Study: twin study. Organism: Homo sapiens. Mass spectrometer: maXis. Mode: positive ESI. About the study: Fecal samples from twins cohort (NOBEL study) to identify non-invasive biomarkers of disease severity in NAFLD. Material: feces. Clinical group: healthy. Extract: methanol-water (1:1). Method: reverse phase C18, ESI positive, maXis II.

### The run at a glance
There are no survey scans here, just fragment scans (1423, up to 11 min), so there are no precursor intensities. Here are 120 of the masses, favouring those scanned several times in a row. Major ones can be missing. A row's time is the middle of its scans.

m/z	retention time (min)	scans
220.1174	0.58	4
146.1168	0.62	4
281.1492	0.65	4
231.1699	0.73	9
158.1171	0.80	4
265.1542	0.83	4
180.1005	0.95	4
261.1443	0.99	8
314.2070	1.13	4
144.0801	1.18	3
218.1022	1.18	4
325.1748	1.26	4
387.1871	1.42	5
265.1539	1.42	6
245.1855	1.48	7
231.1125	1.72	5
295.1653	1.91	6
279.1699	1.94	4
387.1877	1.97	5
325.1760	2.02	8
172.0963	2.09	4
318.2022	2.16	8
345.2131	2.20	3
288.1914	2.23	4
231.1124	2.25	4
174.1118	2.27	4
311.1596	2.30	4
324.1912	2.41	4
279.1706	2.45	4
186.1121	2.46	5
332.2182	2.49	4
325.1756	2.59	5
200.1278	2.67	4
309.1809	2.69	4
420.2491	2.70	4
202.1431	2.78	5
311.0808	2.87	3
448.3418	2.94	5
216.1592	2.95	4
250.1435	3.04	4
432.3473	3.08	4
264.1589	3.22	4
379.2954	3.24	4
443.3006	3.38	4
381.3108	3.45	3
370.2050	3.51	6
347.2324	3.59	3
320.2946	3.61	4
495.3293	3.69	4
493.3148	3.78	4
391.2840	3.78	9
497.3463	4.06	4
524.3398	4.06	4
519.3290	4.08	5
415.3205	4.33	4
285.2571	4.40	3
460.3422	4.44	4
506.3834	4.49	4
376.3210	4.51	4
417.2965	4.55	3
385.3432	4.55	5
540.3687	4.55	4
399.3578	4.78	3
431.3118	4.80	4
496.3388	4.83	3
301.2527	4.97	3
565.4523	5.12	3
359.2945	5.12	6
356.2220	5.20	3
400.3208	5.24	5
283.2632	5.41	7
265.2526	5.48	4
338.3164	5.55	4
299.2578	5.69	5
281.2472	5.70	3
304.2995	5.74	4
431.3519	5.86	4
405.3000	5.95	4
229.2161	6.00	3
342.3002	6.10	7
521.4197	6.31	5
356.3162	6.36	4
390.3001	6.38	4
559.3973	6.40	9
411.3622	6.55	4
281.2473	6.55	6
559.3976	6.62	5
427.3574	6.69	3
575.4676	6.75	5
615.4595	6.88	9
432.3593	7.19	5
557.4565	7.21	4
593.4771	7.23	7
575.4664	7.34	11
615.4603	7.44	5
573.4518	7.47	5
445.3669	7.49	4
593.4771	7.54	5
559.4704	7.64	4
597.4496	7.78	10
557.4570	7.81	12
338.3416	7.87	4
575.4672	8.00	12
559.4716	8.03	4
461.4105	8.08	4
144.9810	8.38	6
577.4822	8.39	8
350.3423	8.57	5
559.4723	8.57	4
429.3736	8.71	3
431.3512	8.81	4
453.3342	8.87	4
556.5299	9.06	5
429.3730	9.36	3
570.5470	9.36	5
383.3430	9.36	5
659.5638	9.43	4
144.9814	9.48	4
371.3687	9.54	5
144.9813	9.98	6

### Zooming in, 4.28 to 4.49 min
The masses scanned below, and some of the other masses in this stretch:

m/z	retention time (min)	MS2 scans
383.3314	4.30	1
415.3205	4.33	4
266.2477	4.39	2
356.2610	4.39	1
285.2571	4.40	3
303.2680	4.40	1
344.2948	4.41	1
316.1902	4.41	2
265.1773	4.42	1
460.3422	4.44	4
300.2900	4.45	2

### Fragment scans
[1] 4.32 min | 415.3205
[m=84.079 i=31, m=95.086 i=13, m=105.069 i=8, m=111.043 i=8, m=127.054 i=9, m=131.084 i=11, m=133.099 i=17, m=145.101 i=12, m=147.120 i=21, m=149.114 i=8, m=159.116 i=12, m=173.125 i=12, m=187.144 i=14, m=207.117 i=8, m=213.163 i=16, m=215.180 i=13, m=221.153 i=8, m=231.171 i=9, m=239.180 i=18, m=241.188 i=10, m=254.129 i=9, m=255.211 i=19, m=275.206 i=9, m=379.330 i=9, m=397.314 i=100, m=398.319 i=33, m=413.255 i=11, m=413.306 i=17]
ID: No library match. No formula scored well. Small ions: 159.116 C12H15+, 145.101 C11H13+, 127.054 C10H7+, 111.043 C6H7O2+, 105.069 C8H9+.

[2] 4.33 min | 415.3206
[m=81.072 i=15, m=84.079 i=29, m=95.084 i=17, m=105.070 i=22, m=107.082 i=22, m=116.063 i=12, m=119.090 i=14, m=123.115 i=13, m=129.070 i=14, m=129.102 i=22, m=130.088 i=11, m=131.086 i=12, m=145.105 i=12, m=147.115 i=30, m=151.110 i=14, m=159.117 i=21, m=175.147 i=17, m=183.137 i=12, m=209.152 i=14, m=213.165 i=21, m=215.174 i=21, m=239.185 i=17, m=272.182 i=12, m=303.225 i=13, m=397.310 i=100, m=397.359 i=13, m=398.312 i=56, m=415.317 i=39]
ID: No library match. No formula scored well. Small ions: 129.102 C6H13N2O+, 129.070 C10H9+.

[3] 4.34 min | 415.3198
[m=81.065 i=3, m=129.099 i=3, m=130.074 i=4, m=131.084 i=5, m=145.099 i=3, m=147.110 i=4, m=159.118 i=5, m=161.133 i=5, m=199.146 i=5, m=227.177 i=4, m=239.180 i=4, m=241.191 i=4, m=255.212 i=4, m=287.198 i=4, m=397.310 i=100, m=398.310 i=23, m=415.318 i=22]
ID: Ion formula C27H43O3+; adduct and structure open. This scan alone may not settle the call.

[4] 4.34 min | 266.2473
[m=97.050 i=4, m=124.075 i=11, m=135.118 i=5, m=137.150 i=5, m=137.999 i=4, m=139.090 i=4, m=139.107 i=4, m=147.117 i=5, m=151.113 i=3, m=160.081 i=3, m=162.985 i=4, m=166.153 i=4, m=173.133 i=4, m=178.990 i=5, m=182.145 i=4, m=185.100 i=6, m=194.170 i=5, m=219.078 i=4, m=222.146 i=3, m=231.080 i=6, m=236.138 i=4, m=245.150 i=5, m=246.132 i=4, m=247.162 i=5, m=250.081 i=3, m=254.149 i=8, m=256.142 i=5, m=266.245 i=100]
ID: Tentative composition C17H32NO+.

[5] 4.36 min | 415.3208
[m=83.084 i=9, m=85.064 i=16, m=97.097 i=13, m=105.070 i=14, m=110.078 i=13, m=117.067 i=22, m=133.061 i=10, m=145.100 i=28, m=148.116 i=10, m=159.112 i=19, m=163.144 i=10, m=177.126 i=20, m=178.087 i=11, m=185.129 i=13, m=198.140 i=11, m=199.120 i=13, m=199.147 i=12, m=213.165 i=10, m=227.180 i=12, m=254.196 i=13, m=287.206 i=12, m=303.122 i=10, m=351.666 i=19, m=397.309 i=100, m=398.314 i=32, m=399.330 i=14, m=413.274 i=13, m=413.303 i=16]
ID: Ion formula C27H43O3+; adduct and structure open.

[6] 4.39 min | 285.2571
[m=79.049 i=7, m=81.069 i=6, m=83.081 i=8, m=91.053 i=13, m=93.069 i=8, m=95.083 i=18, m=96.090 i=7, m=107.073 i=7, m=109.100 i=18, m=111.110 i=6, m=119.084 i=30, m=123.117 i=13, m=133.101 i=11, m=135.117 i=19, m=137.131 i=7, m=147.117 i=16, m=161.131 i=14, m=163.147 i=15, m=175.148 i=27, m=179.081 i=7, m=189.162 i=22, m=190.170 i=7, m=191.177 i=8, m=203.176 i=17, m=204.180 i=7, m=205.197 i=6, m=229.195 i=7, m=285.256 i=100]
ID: Tentative composition C21H33+.

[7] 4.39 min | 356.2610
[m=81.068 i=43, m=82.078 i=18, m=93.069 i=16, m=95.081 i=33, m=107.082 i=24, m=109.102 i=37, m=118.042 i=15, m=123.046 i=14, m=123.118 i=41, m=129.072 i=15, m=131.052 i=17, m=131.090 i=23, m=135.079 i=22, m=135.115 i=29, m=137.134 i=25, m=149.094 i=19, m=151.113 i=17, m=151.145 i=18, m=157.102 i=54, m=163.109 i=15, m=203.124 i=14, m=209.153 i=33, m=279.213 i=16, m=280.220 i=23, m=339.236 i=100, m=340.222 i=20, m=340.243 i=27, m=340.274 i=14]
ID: Tentative composition C20H38NO2S+. This scan alone may not settle the call.

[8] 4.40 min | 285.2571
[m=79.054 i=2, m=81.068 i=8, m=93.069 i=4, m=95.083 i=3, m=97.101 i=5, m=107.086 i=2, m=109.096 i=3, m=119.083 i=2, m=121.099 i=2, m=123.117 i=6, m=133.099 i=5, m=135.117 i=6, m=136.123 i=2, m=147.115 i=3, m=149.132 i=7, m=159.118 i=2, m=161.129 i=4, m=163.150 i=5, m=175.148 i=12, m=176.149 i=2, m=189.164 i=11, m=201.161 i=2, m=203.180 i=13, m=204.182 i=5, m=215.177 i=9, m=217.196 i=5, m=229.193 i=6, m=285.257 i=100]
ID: Tentative composition C21H33+. This scan alone may not settle the call.

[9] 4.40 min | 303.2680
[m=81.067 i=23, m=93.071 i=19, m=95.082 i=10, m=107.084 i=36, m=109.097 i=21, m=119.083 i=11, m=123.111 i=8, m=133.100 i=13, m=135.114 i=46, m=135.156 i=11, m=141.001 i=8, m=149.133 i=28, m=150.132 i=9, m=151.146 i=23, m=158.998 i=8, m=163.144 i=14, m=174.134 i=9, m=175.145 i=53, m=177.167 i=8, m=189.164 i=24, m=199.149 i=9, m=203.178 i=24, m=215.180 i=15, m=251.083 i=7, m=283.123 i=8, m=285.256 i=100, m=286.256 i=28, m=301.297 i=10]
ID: Ion formula C21H35O+; adduct and structure open.

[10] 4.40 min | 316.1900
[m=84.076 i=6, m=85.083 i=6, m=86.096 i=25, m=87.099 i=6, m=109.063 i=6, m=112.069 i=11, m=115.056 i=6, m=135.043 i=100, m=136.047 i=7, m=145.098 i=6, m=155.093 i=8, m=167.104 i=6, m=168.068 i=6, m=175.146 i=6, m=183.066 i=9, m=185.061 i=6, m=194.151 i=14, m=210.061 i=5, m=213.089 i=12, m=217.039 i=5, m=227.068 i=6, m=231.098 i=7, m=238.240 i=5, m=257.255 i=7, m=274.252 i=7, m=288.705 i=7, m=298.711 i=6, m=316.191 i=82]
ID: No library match. Candidate ion formulas, none certain: C19H26NO3+, score 0.48. Small ions: 86.096 C5H12N+.

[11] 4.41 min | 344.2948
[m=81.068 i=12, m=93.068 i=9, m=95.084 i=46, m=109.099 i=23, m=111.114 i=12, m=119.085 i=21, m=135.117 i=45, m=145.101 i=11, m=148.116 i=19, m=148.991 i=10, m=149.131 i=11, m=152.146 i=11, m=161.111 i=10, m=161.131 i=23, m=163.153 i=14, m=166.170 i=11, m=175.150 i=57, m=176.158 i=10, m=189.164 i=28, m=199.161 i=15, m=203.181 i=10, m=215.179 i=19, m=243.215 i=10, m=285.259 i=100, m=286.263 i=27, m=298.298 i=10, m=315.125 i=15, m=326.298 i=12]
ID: Tentative composition C23H38NO+. Much of the strong signal is not assigned to this ion.

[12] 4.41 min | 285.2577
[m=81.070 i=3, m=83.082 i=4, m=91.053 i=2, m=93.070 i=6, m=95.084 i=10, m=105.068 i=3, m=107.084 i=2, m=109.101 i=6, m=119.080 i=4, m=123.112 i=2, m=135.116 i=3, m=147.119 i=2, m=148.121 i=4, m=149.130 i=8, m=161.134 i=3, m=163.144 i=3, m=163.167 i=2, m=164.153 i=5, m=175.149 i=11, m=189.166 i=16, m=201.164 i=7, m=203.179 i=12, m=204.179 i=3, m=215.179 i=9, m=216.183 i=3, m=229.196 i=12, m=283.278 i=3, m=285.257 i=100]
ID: Tentative composition C21H33+. This scan alone may not settle the call.

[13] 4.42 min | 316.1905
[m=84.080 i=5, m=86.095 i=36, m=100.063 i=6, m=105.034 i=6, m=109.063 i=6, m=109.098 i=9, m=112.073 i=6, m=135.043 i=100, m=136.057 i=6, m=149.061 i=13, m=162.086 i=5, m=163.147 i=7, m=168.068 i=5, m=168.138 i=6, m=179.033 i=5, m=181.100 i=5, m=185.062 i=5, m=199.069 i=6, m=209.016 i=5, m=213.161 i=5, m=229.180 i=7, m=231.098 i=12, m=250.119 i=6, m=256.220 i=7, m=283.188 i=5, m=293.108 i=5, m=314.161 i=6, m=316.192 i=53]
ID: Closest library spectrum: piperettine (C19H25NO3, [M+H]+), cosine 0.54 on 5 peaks; too weak to name it. Candidate ion formulas, none certain: C19H26NO3+, score 0.50. If right, neutral C19H25NO3, [M+H]+. Under C19H26NO3+: fragment formulas: 213.161 C16H21+, 181.100 C14H13+, 163.147 C12H19+, 135.043 C8H7O2+, 86.095 C5H12N+, 84.080 C5H10N+.

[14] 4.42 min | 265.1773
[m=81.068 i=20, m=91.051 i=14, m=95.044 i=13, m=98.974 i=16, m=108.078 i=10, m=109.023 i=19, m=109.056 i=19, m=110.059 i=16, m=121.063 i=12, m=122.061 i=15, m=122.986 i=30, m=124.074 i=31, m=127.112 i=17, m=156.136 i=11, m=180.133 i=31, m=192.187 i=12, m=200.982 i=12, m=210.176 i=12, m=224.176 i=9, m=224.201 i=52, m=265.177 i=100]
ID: Ion formula C14H26NaO3+; adduct and structure open. Another ion of the same compound would help confirm this.

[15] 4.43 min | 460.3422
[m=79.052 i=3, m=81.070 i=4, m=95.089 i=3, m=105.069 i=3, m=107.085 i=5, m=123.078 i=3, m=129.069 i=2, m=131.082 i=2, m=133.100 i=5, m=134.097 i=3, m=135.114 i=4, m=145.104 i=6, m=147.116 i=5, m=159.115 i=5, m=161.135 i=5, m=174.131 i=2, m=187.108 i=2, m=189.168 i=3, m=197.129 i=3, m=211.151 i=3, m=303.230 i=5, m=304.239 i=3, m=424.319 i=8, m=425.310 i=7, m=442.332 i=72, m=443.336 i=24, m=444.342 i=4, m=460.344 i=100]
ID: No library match. No formula scored well. Neutral losses: 2 H2O to 424.319. Small ions: 147.116 C11H15+, 107.085 C8H11+, 81.070 C6H9+.

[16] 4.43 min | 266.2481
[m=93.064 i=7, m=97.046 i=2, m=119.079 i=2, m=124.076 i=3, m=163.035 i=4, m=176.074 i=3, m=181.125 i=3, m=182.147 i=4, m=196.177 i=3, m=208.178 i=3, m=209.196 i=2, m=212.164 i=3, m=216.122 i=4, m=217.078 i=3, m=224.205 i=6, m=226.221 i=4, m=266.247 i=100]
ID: Tentative composition C17H32NO+. This scan alone may not settle the call.

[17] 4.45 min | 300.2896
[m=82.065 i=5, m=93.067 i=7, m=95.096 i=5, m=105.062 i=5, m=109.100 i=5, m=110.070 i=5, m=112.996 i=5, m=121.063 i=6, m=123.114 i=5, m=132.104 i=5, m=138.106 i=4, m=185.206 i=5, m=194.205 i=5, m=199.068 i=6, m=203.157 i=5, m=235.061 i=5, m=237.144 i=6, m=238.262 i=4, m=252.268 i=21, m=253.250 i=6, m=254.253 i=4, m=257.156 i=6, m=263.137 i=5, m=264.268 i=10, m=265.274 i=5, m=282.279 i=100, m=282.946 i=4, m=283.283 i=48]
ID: Ion formula C18H38NO2+; adduct and structure open.

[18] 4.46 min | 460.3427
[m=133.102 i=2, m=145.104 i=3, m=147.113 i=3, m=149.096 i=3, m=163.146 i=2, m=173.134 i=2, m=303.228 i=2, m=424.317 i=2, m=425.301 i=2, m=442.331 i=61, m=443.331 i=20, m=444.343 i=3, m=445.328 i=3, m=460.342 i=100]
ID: Tentative composition C28H46NO4+.

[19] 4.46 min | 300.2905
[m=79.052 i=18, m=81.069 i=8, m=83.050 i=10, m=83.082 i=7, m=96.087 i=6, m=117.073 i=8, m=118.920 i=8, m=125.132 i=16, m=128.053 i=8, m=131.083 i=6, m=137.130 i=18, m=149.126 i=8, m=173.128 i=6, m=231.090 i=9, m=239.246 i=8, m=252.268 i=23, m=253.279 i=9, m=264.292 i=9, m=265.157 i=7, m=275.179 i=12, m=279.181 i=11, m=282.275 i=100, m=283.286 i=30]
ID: Ion formula C18H38NO2+; adduct and structure open. This scan alone may not settle the call. Much of the strong signal is not assigned to this ion.

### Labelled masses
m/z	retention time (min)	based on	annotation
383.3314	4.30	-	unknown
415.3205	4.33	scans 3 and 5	probably C27H43O3+
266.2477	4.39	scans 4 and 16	tentatively C17H32NO+
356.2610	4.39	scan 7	tentatively C20H38NO2S+
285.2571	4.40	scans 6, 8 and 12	tentatively C21H33+
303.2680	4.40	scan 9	probably C21H35O+
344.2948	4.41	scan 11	tentatively C23H38NO+ (the spectrum may be mixed)
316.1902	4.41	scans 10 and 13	unknown
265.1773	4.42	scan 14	probably C14H26NaO3+
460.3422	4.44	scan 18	tentatively C28H46NO4+
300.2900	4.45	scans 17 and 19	probably C18H38NO2+